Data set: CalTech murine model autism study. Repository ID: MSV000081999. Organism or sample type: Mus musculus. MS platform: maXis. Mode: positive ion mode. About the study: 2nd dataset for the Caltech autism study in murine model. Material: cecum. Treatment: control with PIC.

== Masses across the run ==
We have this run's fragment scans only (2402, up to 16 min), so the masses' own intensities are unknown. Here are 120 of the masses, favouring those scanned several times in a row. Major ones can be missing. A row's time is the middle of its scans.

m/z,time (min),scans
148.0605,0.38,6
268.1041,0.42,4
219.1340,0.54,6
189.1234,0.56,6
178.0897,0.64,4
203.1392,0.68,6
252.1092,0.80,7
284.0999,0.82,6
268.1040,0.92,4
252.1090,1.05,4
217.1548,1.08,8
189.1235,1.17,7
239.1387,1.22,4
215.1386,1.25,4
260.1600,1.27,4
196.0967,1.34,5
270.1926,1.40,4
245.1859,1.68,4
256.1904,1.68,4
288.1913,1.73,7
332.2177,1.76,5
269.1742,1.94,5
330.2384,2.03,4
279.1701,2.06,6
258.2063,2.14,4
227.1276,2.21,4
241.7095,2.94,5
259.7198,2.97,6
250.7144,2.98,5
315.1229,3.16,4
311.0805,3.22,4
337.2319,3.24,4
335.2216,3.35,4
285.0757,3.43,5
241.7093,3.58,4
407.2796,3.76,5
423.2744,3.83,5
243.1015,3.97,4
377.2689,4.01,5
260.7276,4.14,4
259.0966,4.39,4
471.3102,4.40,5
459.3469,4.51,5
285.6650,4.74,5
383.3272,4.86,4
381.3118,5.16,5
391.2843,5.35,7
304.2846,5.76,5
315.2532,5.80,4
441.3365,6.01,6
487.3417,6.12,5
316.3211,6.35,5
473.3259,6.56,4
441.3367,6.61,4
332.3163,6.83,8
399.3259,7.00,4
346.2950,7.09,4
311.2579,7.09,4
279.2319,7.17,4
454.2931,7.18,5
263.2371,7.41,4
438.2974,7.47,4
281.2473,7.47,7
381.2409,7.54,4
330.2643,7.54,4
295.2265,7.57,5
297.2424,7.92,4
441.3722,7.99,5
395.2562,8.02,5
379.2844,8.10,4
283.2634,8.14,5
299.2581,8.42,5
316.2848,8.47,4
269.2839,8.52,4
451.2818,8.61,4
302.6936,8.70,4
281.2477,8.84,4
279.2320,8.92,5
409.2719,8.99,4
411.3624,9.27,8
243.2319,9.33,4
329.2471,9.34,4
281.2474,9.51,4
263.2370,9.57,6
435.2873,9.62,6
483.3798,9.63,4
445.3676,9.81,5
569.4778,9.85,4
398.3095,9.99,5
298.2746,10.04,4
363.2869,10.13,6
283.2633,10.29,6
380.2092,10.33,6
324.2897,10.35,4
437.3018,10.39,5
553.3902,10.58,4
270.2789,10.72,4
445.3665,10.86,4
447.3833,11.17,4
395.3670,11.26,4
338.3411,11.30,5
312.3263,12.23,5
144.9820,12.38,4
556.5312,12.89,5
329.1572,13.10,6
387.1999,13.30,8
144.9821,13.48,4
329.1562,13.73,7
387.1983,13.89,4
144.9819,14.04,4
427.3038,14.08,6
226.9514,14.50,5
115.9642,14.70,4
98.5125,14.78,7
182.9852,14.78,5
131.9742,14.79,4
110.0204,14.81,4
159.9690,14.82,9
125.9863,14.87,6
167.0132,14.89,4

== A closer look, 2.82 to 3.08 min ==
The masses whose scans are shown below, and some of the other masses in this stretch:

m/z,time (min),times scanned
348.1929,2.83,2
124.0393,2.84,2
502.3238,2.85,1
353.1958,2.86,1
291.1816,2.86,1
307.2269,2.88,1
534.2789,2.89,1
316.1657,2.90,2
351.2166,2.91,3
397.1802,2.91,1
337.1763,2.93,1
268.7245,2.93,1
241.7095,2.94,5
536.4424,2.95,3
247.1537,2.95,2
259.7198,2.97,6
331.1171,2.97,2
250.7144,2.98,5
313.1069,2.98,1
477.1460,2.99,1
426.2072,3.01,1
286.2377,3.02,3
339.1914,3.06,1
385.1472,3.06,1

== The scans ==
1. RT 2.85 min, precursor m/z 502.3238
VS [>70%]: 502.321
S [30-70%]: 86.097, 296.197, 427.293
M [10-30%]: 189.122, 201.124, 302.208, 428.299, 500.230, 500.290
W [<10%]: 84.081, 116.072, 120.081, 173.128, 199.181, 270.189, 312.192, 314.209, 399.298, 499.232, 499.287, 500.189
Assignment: Best ion formula, uncertain: C23H44N5O7+.
Possible structures for C23H43N5O7 [M+H]+ (probability): CCC(C)C(NC(=O)C(CC(C)C)NC(=O)C(N)CO)C(=O)NCC(=O)NC(CC(C)C)C(=O)O (9%); CC(C)CC(NC(=O)C(CC(C)C)NC(=O)C(NC(=O)C(N)C(C)O)C(C)C)C(=O)NCC(=O)O (in silico) (5%); CCC(C)C(N)C(=O)NCC(=O)NC(CO)C(=O)NC(C(=O)NC(C(=O)O)C(C)CC)C(C)CC (3%); not listed (83%)
Peaks: 84.081 = C5H10N+; 86.097 = C5H12N+; 120.081 = C8H10N+; 173.128 = C8H17N2O2+; 189.122 = C8H17N2O3+; 199.181 = C11H23N2O+; 201.124 = C9H17N2O3+; 296.197 = C15H26N3O3+; 302.208 = C14H28N3O4+; 312.192 = C15H26N3O4+ loss of C8H18N2O3; 399.298 = C20H39N4O4+ loss of C3H5NO3; 427.293 = C21H39N4O5+ loss of C2H5NO2; 502.321 = C23H44N5O7+ precursor

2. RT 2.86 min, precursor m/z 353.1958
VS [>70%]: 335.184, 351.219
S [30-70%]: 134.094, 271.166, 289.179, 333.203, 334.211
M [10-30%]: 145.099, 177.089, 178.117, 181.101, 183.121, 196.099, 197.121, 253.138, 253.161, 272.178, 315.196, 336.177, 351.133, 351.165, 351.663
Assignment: Precursor loses H2O to 335.184, CH2O2 + H2O to 289.179.

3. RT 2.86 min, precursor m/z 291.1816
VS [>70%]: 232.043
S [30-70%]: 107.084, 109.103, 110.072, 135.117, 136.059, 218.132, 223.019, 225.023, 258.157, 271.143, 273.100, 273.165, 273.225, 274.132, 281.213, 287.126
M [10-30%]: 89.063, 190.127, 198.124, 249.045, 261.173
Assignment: Fragments with one fitting formula: 135.117 C10H15+.

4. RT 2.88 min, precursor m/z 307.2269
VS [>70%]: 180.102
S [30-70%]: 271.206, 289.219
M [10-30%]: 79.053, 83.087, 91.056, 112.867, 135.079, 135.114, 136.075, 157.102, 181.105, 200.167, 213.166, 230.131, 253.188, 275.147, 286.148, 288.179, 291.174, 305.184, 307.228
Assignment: Precursor loses 2 H2O to 271.206. Fragments with one fitting formula: 83.087 C6H11+.

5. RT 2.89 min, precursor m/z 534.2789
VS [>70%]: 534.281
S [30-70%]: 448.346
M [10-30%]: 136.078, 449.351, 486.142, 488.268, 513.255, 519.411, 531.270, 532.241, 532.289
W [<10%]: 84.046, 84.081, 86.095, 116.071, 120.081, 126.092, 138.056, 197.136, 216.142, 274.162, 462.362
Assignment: Fragments with one fitting formula: 126.092 C7H12NO+, 120.081 C8H10N+, 116.071 C5H10NO2+, 86.095 C5H12N+, 84.081 C5H10N+. Commonly read as 120.081 (phenylalanine immonium), 86.095 (leucine or isoleucine immonium), 84.081 (lysine or pipecolate immonium), though other structures fit.

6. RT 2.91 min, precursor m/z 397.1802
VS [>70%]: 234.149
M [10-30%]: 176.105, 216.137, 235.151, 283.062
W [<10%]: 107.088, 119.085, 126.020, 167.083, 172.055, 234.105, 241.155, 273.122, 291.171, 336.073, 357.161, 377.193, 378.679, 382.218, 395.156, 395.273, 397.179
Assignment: Best ion formula, uncertain: C19H29N2O5S+. This scan alone may not settle the call.
Peaks: 119.085 = C9H11+; 126.020 = C5H4NO3+; 167.083 = C8H11N2O2+; 216.137 = C14H18NO+ loss of C5H11NO4S; 234.149 = C14H20NO2+ loss of C5H9NO3S; 241.155 = C12H21N2O3+ loss of C7H8O2S; 273.122 = C15H17N2O3+; 283.062 = C13H15O5S+ loss of C6H14N2; 291.171 = C16H23N2O3+ loss of C3H6O2S; 397.179 = C19H29N2O5S+ precursor

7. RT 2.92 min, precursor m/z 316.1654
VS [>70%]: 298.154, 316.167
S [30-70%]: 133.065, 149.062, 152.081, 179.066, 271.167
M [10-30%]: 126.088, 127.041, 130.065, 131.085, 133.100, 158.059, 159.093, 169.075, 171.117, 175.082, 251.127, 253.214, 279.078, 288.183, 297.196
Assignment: Best ion formula, uncertain: C17H22N3O3+.
Peaks: 130.065 = C9H8N+ loss of C8H14N2O3; 131.085 = C10H11+ loss of C7H11N3O3; 133.065 = C9H9O+ loss of C8H13N3O2; 133.100 = C10H13+ loss of C7H9N3O3; 152.081 = C7H10N3O+ loss of C10H12O2; 158.059 = C10H8NO+ loss of C7H14N2O2; 159.093 = C10H11N2+ loss of C7H11NO3; 169.075 = C11H9N2+ loss of C6H13NO3; 171.117 = C13H15+ loss of C4H7N3O3; 298.154 = C17H20N3O2+ loss of H2O; 316.167 = C17H22N3O3+ precursor

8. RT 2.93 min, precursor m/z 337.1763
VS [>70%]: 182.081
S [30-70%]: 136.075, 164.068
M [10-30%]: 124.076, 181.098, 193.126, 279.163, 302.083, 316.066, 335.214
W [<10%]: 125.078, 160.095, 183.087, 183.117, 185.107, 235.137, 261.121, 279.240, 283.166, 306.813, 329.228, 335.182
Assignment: No annotation.

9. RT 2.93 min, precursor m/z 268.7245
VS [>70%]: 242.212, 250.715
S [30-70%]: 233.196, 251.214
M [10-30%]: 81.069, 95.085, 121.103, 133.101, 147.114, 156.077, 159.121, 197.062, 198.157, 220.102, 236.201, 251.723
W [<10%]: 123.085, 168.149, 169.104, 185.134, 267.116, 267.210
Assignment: Precursor loses H2O to 250.715.

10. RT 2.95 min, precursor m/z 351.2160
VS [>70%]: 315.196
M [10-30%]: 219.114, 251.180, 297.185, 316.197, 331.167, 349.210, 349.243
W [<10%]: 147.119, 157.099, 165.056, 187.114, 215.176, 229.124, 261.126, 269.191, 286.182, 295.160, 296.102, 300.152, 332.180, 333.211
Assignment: Ion C20H31O5+, likely [M+H]+ of C20H30O5; structure open.
Peaks: 165.056 = C9H9O3+ loss of C11H22O2; 251.180 = C19H23+; 269.191 = C19H25O+; 297.185 = C20H25O2+ loss of 3 H2O; 315.196 = C20H27O3+ loss of 2 H2O

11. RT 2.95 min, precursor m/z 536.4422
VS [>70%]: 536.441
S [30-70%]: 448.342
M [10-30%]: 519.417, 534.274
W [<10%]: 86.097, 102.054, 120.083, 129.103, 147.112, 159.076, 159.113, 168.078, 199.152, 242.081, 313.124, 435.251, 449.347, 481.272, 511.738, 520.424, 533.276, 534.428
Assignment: Composition C31H58N3O4+; not identified further.
Peaks: 86.097 = C5H12N+; 102.054 = C4H8NO2+; 129.103 = C6H13N2O+; 147.112 = C6H15N2O2+; 159.076 = C6H11N2O3+; 159.113 = C7H15N2O2+; 448.342 = C27H46NO4+ loss of C4H12N2; 519.417 = C31H55N2O4+ loss of NH3; 536.441 = C31H58N3O4+ precursor

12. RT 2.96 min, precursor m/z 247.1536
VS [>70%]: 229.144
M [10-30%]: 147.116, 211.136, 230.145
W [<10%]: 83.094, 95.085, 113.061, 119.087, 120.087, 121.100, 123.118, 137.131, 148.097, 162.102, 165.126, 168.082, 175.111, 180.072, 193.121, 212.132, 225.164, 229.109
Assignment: Best ion formula, uncertain: C12H23O5+. Another ion of the same compound would help confirm this.
Peaks: 121.100 = C9H13+; 123.118 = C9H15+ loss of C3H8O5; 147.116 = C11H15+; 165.126 = C11H17O+; 193.121 = C12H17O2+ loss of 3 H2O; 229.144 = C12H21O4+ loss of H2O

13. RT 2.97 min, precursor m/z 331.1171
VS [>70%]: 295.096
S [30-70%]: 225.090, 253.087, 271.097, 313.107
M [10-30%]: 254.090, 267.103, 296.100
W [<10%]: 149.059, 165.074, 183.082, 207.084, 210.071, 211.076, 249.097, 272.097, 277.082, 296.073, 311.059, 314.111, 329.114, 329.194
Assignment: Ion C18H19O6+, likely [M+H]+ of C18H18O6; structure open.
Possible structures for C18H18O6 [M+H]+ (probability): O=C(O)CCc1ccc(O)c(-c2cc(CCC(=O)O)ccc2O)c1 (31%); CC(=CC(=O)O)c1cc(C(C)=CC(=O)O)cc(C(C)=CC(=O)O)c1 (6%); CC(=Cc1cc(C=C(C)C(=O)O)cc(C=C(C)C(=O)O)c1)C(=O)O (4%); not listed (59%)
Peaks: 211.076 = C14H11O2+ loss of C4H8O4; 225.090 = C15H13O2+ loss of C3H6O4; 253.087 = C16H13O3+ loss of C2H6O3; 267.103 = C17H15O3+ loss of CH2O2 + H2O; 271.097 = C16H15O4+ loss of C2H4O2; 295.096 = C18H15O4+ loss of 2 H2O; 313.107 = C18H17O5+ loss of H2O

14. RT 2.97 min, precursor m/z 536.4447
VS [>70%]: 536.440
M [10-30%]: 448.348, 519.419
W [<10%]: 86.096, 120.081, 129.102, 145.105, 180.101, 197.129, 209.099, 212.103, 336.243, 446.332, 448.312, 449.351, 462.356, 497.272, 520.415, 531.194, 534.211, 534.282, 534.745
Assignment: Best ion formula, uncertain: C31H58N3O4+. This scan alone may not settle the call.

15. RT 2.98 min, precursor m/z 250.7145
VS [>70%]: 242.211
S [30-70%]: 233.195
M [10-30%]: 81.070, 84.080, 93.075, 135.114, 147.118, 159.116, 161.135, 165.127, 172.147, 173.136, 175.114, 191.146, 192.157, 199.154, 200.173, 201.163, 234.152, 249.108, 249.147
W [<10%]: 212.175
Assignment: Unknown.

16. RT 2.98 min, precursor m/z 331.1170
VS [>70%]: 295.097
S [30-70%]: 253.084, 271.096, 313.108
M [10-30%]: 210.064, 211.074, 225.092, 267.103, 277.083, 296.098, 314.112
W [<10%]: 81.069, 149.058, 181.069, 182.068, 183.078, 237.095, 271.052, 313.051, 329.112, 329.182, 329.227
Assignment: Ion C18H19O6+, likely [M+H]+ of C18H18O6; structure open.
Possible structures for C18H18O6 [M+H]+ (probability): O=C(O)CCc1ccc(O)c(-c2cc(CCC(=O)O)ccc2O)c1 (31%); CC(=CC(=O)O)c1cc(C(C)=CC(=O)O)cc(C(C)=CC(=O)O)c1 (6%); CC(=Cc1cc(C=C(C)C(=O)O)cc(C=C(C)C(=O)O)c1)C(=O)O (4%); not listed (59%)
Peaks: 81.069 = C6H9+; 211.074 = C14H11O2+ loss of C4H8O4; 225.092 = C15H13O2+ loss of C3H6O4; 253.084 = C16H13O3+ loss of C2H6O3; 267.103 = C17H15O3+ loss of CH2O2 + H2O; 271.096 = C16H15O4+ loss of C2H4O2; 295.097 = C18H15O4+ loss of 2 H2O; 313.108 = C18H17O5+ loss of H2O

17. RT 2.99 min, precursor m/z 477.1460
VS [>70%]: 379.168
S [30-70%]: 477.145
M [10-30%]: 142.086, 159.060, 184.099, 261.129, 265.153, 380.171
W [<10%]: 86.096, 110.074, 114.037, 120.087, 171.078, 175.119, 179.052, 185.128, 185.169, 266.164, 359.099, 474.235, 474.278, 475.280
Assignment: Precursor loses H3PO4 to 379.168. Fragments with one fitting formula: 86.096 C5H12N+.

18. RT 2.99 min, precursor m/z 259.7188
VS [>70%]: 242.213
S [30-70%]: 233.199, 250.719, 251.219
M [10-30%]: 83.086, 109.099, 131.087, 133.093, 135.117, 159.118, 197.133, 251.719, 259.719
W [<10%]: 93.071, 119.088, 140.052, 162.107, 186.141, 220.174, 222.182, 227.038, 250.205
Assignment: Unknown.

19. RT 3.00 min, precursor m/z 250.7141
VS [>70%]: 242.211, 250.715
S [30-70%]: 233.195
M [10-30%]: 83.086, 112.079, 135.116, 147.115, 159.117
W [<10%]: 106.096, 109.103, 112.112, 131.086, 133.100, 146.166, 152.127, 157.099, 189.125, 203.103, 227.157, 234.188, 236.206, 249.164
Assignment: Unknown.

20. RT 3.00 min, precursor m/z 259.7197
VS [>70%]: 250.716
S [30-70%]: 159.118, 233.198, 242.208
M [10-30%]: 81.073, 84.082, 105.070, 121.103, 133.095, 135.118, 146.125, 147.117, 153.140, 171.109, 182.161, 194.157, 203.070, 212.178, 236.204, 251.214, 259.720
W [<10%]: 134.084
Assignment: No confident match or formula.

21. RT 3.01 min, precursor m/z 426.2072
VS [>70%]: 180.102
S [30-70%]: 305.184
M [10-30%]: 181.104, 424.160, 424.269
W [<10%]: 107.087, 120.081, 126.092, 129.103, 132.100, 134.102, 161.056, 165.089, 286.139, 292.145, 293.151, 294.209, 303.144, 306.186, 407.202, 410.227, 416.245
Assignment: Fragments with one fitting formula: 126.092 C7H12NO+, 120.081 C8H10N+, 107.087 C8H11+.

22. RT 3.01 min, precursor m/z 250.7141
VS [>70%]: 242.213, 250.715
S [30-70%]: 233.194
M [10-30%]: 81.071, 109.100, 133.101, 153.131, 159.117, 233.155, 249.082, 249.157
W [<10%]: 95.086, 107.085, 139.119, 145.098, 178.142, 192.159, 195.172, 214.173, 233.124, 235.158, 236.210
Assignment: Unknown.

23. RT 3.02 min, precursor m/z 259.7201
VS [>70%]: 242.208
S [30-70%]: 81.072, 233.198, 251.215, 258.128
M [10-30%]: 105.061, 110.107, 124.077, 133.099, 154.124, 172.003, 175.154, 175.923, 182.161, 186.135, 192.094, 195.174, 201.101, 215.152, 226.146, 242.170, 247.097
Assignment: No annotation.

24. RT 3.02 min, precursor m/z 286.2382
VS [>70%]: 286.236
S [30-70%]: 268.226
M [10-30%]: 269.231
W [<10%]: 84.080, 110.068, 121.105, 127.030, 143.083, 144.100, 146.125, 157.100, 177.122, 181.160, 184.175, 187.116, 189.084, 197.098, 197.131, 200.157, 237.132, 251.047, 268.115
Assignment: Best ion formula, uncertain: C16H32NO3+.

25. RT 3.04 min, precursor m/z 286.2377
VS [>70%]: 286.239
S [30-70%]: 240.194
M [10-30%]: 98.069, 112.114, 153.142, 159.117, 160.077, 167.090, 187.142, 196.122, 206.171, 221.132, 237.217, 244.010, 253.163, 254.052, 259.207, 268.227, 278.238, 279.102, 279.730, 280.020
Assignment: Best ion formula, uncertain: C16H32NO3+. Some main peaks are unassigned, so the spectrum may be mixed.

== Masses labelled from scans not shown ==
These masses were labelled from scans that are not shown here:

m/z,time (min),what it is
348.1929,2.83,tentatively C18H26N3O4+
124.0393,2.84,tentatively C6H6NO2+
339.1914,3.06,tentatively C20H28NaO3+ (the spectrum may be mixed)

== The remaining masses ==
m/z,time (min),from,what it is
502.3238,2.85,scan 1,tentatively C23H44N5O7+
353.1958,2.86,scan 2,unknown
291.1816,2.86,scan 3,unknown
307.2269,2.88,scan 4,unknown
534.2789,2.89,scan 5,unknown
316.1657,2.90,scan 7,tentatively C17H22N3O3+
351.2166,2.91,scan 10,probably C20H30O5 [M+H]+
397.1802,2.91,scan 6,tentatively C19H29N2O5S+
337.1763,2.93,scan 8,unknown
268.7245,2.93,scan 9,unknown
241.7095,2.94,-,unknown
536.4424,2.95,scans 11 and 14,C31H58N3O4+
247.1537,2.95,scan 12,tentatively C12H23O5+
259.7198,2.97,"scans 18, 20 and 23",unknown
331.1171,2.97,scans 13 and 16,probably C18H18O6 [M+H]+
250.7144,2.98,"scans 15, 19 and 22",unknown
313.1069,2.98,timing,probably [M+H-H2O]+ of the molecule that gives 331.1171 (C18H18O6)
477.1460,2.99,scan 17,unknown
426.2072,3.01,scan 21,unknown
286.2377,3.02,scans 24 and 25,tentatively C16H32NO3+
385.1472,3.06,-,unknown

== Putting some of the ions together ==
- At 2.97 min, 2 masses probably come from one molecule, C18H18O6: 331.1171 [M+H]+ and 313.1069 [M+H-H2O]+.